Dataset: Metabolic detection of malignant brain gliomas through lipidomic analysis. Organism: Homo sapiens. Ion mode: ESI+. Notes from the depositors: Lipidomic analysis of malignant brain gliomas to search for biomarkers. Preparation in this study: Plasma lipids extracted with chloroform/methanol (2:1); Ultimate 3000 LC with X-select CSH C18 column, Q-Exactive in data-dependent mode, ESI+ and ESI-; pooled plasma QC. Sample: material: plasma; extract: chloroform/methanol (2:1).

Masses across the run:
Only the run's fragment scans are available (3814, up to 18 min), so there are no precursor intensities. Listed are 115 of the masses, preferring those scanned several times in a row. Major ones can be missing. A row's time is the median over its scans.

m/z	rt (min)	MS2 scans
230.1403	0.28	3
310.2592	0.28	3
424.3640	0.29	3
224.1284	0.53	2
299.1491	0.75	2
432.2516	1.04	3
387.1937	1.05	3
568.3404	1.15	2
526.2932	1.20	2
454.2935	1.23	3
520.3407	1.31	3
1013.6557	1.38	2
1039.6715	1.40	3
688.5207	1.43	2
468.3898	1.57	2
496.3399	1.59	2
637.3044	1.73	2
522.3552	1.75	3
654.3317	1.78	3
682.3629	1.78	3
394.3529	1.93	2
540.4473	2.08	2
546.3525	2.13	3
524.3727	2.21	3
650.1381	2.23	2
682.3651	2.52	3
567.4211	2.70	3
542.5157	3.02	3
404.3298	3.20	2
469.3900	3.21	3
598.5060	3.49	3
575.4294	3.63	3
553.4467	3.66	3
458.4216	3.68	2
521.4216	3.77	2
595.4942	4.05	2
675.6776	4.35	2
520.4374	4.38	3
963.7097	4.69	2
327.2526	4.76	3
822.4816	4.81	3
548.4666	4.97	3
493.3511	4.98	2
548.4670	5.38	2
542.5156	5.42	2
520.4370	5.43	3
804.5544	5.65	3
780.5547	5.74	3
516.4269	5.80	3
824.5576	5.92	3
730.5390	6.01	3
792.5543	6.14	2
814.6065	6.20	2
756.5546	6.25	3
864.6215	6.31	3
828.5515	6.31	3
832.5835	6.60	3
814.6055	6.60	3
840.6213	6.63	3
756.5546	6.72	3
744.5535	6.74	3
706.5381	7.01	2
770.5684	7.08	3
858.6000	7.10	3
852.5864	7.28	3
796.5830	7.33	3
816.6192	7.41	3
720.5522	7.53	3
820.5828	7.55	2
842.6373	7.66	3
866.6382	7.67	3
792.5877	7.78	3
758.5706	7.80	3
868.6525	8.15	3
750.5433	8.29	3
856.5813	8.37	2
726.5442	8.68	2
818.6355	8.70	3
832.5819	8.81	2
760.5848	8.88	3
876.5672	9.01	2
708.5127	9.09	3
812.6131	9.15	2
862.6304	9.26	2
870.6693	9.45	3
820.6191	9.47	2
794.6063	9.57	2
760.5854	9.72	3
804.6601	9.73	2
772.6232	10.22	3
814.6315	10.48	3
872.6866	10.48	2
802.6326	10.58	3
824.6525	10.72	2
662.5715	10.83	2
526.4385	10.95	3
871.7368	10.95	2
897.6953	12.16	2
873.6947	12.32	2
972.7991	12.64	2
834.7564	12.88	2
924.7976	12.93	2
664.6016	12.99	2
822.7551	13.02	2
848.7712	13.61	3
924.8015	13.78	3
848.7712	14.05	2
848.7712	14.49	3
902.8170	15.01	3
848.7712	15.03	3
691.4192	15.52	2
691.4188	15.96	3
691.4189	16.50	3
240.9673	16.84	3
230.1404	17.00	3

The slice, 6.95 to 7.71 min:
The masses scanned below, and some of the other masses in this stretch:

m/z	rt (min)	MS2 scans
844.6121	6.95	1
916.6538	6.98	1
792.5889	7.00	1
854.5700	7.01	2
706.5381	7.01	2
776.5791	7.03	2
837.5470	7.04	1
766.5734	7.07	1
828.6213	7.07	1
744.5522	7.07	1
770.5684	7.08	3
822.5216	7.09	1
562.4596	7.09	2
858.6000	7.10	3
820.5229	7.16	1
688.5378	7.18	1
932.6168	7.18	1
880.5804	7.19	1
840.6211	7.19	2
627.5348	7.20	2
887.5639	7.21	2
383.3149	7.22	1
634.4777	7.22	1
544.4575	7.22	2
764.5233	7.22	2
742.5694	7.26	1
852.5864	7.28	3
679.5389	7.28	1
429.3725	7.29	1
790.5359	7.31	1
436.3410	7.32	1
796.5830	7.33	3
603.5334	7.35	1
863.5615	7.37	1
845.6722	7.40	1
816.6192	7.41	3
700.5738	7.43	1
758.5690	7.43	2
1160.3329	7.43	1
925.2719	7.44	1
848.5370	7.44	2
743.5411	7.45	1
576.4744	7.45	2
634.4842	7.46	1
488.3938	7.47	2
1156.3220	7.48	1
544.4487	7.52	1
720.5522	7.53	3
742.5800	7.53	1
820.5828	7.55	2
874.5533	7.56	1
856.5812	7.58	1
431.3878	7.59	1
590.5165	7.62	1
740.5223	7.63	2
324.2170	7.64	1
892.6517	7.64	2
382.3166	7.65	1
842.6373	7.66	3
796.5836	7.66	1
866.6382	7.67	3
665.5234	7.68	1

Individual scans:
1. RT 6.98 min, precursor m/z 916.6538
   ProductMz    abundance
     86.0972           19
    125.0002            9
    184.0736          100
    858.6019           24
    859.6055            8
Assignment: Best ion formula, uncertain: C55H92NNaO6P+. Another ion of the same compound would help confirm this. (p = 0.58).
Peaks:
  86.0972 C5H12N+

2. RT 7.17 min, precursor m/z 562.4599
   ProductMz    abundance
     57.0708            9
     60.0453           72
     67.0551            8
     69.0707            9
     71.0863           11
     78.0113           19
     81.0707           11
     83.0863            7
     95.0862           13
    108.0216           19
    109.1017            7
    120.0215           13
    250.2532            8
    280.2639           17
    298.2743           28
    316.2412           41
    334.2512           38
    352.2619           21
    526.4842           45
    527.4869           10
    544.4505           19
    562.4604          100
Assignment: Losses from the precursor: H2O to 544.4505, HCl to 526.4842. Small ions: 109.1017 C8H13+, 95.0862 C7H11+, 83.0863 C6H11+, 81.0707 C6H9+, 71.0863 C5H11+, 69.0707 C5H9+, 67.0551 C5H7+, 60.0453 C2H6NO+, 57.0708 C4H9+.

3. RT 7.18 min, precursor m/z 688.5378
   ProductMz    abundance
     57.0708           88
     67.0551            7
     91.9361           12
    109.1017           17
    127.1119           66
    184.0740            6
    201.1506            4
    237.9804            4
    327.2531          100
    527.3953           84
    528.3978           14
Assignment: [M+NH4]+ of C38H70O9; best candidate, uncertain: CCCCCCCC(=O)OCC(COCC(COC(=O)CCCCCCC)OC(=O)CCCCCCC)OC(=O)CCCCCCC. (p = 0.56).
Peaks:
  57.0708 C4H9+
  67.0551 C5H7+
  109.1017 C8H13+
  127.1119 C8H15O+
  201.1506 C11H21O3+
  327.2531 C19H35O4+
  527.3953 C30H55O7+
Possible structures for C38H70O9 [M+NH4]+ (probability):
  0.56 CCCCCCCC(=O)OCC(COCC(COC(=O)CCCCCCC)OC(=O)CCCCCCC)OC(=O)CCCCCCC
  0.05 CCCCCCCC(=O)OCC(O)CC(CCCCCC)C(=O)OC(COC(=O)CCCCCCC)COC(=O)CCCCCCC
  0.39 none of these

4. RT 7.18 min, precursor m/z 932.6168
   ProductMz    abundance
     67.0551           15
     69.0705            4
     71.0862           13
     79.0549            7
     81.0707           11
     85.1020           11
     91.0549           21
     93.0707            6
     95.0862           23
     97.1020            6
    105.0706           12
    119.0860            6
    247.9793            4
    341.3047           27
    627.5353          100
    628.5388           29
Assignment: Small ions: 119.0860 C9H11+, 105.0706 C8H9+, 97.1020 C7H13+, 95.0862 C7H11+, 93.0707 C7H9+, 91.0549 C7H7+, 85.1020 C6H13+, 81.0707 C6H9+, 79.0549 C6H7+, 71.0862 C5H11+, 67.0551 C5H7+. Often a marker: 91.0549 (benzyl or tropylium); isomers are possible.

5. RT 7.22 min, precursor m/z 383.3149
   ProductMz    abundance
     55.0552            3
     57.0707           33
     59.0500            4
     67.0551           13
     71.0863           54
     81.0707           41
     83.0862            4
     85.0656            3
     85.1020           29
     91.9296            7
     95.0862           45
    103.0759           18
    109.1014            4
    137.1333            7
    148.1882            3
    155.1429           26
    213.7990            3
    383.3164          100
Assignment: Likely formula C23H44O5 ([M+H-H2O]+, ion C23H43O4+). (p = 0.71).
Peaks:
  55.0552 C4H7+
  57.0707 C4H9+
  59.0500 C3H7O+
  67.0551 C5H7+
  71.0863 C5H11+
  81.0707 C6H9+
  83.0862 C6H11+
  85.0656 C5H9O+
  85.1020 C6H13+
  95.0862 C7H11+
  103.0759 C5H11O2+
  109.1014 C8H13+
  137.1333 C10H17+
  155.1429 C10H19O+
  383.3164 precursor

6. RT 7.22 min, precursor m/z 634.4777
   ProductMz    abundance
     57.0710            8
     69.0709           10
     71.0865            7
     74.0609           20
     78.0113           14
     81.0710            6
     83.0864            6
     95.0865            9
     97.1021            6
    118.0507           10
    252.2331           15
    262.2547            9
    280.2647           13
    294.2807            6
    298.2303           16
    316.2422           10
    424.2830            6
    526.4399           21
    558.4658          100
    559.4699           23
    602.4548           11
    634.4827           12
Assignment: Losses from the precursor: CH4O to 602.4548. Small ions: 118.0507 C4H8NO3+, 97.1021 C7H13+, 95.0865 C7H11+, 83.0864 C6H11+, 81.0710 C6H9+, 74.0609 C3H8NO+, 71.0865 C5H11+, 69.0709 C5H9+, 57.0710 C4H9+. Tentative formulas, best first: C36H64N3O6+, score 0.33.

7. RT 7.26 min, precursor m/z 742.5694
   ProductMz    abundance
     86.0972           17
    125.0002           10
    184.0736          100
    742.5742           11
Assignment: Likely the lipid PC O-34:3 (C42H80NO7P, [M+H]+). (p = 0.87).
Peaks:
  86.0972 C5H12N+
  125.0002 C2H6O4P+
  184.0736 C5H15NO4P+
  742.5742 precursor

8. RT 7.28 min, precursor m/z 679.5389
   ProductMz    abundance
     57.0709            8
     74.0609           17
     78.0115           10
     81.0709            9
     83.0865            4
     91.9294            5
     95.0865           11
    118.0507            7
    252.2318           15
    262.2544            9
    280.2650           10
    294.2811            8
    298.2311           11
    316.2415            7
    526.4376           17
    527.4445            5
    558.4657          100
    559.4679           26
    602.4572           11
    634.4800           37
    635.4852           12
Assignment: Small ions: 118.0507 C4H8NO3+, 95.0865 C7H11+, 81.0709 C6H9+, 74.0609 C3H8NO+, 57.0709 C4H9+. Tentative formulas, best first: C36H76N2O7P+, score 0.28.

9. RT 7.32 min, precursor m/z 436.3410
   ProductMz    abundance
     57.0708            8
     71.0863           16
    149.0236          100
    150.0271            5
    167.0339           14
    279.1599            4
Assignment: Likely formula C26H42O4 ([M+NH4]+, ion C26H46NO4+). (p = 0.93).
Peaks:
  57.0708 C4H9+
  71.0863 C5H11+
  149.0236 C8H5O3+
  167.0339 C8H7O4+
  279.1599 C16H23O4+
Possible structures for C26H42O4 [M+NH4]+ (probability):
  0.11 Dinonyl phthalate, CCCCCCCCCOC(=O)c1ccccc1C(=O)OCCCCCCCCC
  0.05 Octyl decyl phthalate, CCCCCCCCCCOC(=O)c1ccccc1C(=O)OCCCCCCCC
  0.04 1-O-heptyl 2-O-undecyl benzene-1,2-dicarboxylate, CCCCCCCCCCCOC(=O)c1ccccc1C(=O)OCCCCCCC
  0.03 bis(2-ethylheptyl) benzene-1,2-dicarboxylate, CCCCCC(CC)COC(=O)c1ccccc1C(=O)OCC(CC)CCCCC
  0.77 none of these

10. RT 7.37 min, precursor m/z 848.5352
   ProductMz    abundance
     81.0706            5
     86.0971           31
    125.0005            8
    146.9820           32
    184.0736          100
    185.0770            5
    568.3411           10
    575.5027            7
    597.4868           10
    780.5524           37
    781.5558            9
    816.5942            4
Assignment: Small ions: 86.0971 C5H12N+, 81.0706 C6H9+.

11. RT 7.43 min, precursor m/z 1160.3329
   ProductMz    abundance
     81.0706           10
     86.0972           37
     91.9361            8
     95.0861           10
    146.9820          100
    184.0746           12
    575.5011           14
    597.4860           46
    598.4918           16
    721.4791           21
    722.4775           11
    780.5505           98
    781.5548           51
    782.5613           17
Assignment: Small ions: 95.0861 C7H11+, 86.0972 C5H12N+, 81.0706 C6H9+.

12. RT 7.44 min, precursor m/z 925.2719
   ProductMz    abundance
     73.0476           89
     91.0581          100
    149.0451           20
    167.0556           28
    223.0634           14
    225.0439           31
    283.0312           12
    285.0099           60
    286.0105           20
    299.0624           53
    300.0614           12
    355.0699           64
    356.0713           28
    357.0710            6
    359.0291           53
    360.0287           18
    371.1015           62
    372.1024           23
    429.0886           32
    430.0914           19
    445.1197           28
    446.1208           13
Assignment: Reads as siloxane background ion. (p = 0.95)

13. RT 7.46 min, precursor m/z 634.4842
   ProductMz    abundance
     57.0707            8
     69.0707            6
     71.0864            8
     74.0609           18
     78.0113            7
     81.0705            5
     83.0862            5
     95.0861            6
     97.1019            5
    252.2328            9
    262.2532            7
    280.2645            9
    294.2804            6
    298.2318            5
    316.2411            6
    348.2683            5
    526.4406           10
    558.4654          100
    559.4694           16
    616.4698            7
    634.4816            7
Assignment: Tentative formulas, best first: C41H64NO4+, score 0.71. Under C41H64NO4+: assigned product ions: 348.2683 C25H34N+, 294.2804 C19H36NO+, 280.2645 C18H34NO+, 262.2532 C18H32N+, 252.2328 C16H30NO+, 97.1019 C7H13+, 95.0861 C7H11+, 83.0862 C6H11+, 81.0705 C6H9+, 74.0609 C3H8NO+, 71.0864 C5H11+, 69.0707 C5H9+, 57.0707 C4H9+.

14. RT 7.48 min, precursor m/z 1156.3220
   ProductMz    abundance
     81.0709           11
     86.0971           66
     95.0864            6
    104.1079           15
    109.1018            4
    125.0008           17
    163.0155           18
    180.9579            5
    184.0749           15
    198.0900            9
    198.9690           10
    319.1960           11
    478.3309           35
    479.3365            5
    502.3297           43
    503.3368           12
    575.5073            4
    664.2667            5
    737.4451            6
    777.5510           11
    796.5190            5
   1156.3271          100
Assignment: Small ions: 109.1018 C8H13+, 104.1079 C5H14NO+, 95.0864 C7H11+, 86.0971 C5H12N+, 81.0709 C6H9+. Often a marker: 104.1079 (choline); isomers are possible.

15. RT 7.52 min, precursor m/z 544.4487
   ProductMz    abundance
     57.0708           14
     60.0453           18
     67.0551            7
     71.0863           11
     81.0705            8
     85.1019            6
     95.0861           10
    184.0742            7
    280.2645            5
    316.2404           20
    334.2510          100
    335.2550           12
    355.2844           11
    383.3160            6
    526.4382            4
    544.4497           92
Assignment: Small ions: 95.0861 C7H11+, 85.1019 C6H13+, 81.0705 C6H9+, 71.0863 C5H11+, 67.0551 C5H7+, 60.0453 C2H6NO+, 57.0708 C4H9+. Tentative formulas, best first: C33H58N3O3+, score 0.49.

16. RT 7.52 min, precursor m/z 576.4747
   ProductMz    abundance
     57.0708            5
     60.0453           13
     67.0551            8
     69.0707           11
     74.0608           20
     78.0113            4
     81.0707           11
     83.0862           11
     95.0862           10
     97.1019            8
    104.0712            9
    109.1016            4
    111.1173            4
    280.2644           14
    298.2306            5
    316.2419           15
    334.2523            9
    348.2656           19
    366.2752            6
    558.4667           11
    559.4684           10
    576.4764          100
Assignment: Losses from the precursor: H2O to 558.4667. Small ions: 111.1173 C8H15+, 109.1016 C8H13+, 104.0712 C4H10NO2+, 97.1019 C7H13+, 95.0862 C7H11+, 83.0862 C6H11+, 81.0707 C6H9+, 74.0608 C3H8NO+, 69.0707 C5H9+, 67.0551 C5H7+, 60.0453 C2H6NO+, 57.0708 C4H9+. Tentative formulas, best first: C34H62N3O4+, score 0.49; C32H67NO5P+, score 0.34.

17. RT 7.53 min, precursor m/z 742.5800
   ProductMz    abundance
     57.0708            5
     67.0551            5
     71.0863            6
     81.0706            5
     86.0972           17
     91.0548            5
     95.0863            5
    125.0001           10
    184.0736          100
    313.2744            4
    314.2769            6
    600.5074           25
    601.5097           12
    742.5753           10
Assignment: Likely the lipid PC O-34:3 (C42H80NO7P, [M+H]+). (p = 0.83).
Peaks:
  57.0708 C4H9+
  67.0551 C5H7+
  71.0863 C5H11+
  81.0706 C6H9+
  86.0972 C5H12N+
  91.0548 C7H7+
  95.0863 C7H11+
  125.0001 C2H6O4P+
  184.0736 C5H15NO4P+
  313.2744 C19H37O3+
  742.5753 precursor

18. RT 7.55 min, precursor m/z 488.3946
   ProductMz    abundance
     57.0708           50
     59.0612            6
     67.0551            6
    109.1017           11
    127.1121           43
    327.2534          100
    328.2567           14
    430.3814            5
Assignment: Best ion formula, uncertain: C27H54NO6+.
Peaks:
  57.0708 C4H9+
  67.0551 C5H7+
  109.1017 C8H13+
  127.1121 C8H15O+
  327.2534 C19H35O4+

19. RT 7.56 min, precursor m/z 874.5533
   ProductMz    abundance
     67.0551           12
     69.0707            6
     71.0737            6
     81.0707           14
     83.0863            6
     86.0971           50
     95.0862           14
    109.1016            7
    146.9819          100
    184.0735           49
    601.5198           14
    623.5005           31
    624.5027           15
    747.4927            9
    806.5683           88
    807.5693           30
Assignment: Small ions: 109.1016 C8H13+, 95.0862 C7H11+, 86.0971 C5H12N+, 83.0863 C6H11+, 81.0707 C6H9+, 69.0707 C5H9+, 67.0551 C5H7+.

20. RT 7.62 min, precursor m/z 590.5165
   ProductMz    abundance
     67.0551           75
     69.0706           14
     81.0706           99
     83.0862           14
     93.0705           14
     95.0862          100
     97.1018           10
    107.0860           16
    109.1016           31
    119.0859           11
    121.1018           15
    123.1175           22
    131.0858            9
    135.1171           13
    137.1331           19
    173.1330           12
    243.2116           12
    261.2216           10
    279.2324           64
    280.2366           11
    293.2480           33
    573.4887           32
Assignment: Likely formula C37H64O4 ([M+NH4]+, ion C37H68NO4+). (p = 0.79).
Peaks:
  67.0551 C5H7+
  69.0706 C5H9+
  81.0706 C6H9+
  83.0862 C6H11+
  93.0705 C7H9+
  95.0862 C7H11+
  97.1018 C7H13+
  107.0860 C8H11+
  109.1016 C8H13+
  119.0859 C9H11+
  121.1018 C9H13+
  123.1175 C9H15+
  131.0858 C10H11+
  135.1171 C10H15+
  137.1331 C10H17+
  173.1330 C13H17+
  243.2116 C18H27+
  261.2216 C18H29O+
  279.2324 C18H31O2+
  293.2480 C19H33O2+
  573.4887 C37H65O4+ (NH3 lost)
Possible structures for C37H64O4 [M+NH4]+ (probability):
  0.06 octadeca-9,12-dienoyloxymethyl octadeca-9,12-dienoate, CCCCCC=CCC=CCCCCCCCC(=O)OCOC(=O)CCCCCCCC=CCC=CCCCCC
  0.04 CCCCCC=CCC=CCCCCCCCC(=O)OC(C=CCC=CCCCCCC)CCCCCCC(=O)O
  0.90 none of these

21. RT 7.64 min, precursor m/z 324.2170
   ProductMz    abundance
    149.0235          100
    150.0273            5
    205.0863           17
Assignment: [M+NH4]+ of C18H26O4; a weak lead is 2-O-(3-methylbutyl) 1-O-pentyl benzene-1,2-dicarboxylate, CCCCCOC(=O)c1ccccc1C(=O)OCCC(C)C or something close to it. (p = 0.51). Likely class: Benzene and substituted derivatives.
Peaks:
  149.0235 C8H5O3+

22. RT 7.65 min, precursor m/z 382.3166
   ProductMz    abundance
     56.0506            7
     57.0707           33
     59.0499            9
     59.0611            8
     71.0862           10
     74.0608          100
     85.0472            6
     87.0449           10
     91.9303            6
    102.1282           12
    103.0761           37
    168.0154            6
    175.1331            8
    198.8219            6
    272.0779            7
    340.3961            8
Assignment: Small ions: 103.0761 C5H11O2+, 102.1282 C6H16N+, 87.0449 C4H7O2+, 74.0608 C3H8NO+, 71.0862 C5H11+, 59.0611 C2H7N2+, 59.0499 C3H7O+, 57.0707 C4H9+, 56.0506 C3H6N+.

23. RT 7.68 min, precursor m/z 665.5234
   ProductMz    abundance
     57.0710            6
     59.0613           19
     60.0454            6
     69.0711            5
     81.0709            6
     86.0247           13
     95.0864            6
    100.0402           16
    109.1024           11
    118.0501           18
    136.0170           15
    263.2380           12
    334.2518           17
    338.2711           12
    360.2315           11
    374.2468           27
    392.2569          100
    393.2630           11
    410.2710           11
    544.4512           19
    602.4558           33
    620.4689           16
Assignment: Losses from the precursor: C2H7N to 620.4689. Small ions: 118.0501 C4H8NO3+, 109.1024 C8H13+, 100.0402 C4H6NO2+, 95.0864 C7H11+, 86.0247 C3H4NO2+, 81.0709 C6H9+, 69.0711 C5H9+, 60.0454 C2H6NO+, 59.0613 C2H7N2+, 57.0710 C4H9+. Tentative formulas, best first: C35H74N2O7P+, score 0.18.

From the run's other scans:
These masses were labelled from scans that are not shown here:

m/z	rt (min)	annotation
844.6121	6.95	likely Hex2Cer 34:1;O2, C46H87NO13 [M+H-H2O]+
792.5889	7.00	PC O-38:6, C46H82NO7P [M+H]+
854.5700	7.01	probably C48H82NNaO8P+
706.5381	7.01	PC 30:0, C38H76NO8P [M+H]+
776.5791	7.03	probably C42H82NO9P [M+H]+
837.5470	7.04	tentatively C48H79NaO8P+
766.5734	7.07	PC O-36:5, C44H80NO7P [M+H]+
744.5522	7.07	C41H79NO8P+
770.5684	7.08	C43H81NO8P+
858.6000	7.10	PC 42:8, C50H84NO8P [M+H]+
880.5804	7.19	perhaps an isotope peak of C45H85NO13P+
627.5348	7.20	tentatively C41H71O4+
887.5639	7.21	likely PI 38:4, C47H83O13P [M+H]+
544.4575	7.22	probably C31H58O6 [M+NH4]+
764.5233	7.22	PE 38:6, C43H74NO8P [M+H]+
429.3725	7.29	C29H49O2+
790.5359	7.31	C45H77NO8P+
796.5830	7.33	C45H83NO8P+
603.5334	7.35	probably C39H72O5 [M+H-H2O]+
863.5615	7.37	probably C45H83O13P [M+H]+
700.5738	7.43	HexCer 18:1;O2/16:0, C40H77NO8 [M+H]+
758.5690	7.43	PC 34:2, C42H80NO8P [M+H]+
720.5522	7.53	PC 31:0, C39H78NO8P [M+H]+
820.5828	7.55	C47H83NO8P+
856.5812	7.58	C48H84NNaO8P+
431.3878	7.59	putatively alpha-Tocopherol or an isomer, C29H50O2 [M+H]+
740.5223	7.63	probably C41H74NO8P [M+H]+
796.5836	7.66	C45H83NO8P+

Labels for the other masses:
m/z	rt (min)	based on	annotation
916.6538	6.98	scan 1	tentatively C55H92NNaO6P+
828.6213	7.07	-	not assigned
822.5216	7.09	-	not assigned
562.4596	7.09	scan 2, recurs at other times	not assigned (perhaps background, or a peak's tail)
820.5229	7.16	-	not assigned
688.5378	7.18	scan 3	tentatively CCCCCCCC(=O)OCC(COCC(COC(=O)CCCCCCC)OC(=O)CCCCCCC)OC(=O)CCCCCCC, C38H70O9 [M+NH4]+, usually a lab contaminant
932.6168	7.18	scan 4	not assigned
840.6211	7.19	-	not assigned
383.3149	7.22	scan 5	probably C23H44O5 [M+H-H2O]+
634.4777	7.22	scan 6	not assigned
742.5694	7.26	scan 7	likely PC O-34:3, C42H80NO7P [M+H]+
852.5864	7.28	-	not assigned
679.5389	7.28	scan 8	not assigned
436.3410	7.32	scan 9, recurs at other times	probably C26H42O4 [M+NH4]+ (perhaps background, or a peak's tail)
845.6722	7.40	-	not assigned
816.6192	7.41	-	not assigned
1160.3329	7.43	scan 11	not assigned
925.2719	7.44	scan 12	probably a siloxane background ion
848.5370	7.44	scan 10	not assigned
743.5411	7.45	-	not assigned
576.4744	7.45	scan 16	not assigned
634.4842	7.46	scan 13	not assigned
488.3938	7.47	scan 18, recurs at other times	tentatively C27H54NO6+ (perhaps background, or a peak's tail)
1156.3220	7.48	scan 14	not assigned
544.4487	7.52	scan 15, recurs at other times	not assigned (perhaps background, or a peak's tail)
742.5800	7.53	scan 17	likely PC O-34:3, C42H80NO7P [M+H]+
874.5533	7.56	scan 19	not assigned
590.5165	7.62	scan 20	probably C37H64O4 [M+NH4]+
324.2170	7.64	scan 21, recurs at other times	tentatively 2-O-(3-methylbutyl) 1-O-pentyl benzene-1,2-dicarboxylate or an isomer, C18H26O4 [M+NH4]+, usually a lab contaminant (perhaps background, or a peak's tail)
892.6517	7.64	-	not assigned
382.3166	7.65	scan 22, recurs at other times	not assigned (perhaps background, or a peak's tail)
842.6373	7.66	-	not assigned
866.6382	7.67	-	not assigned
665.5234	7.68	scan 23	not assigned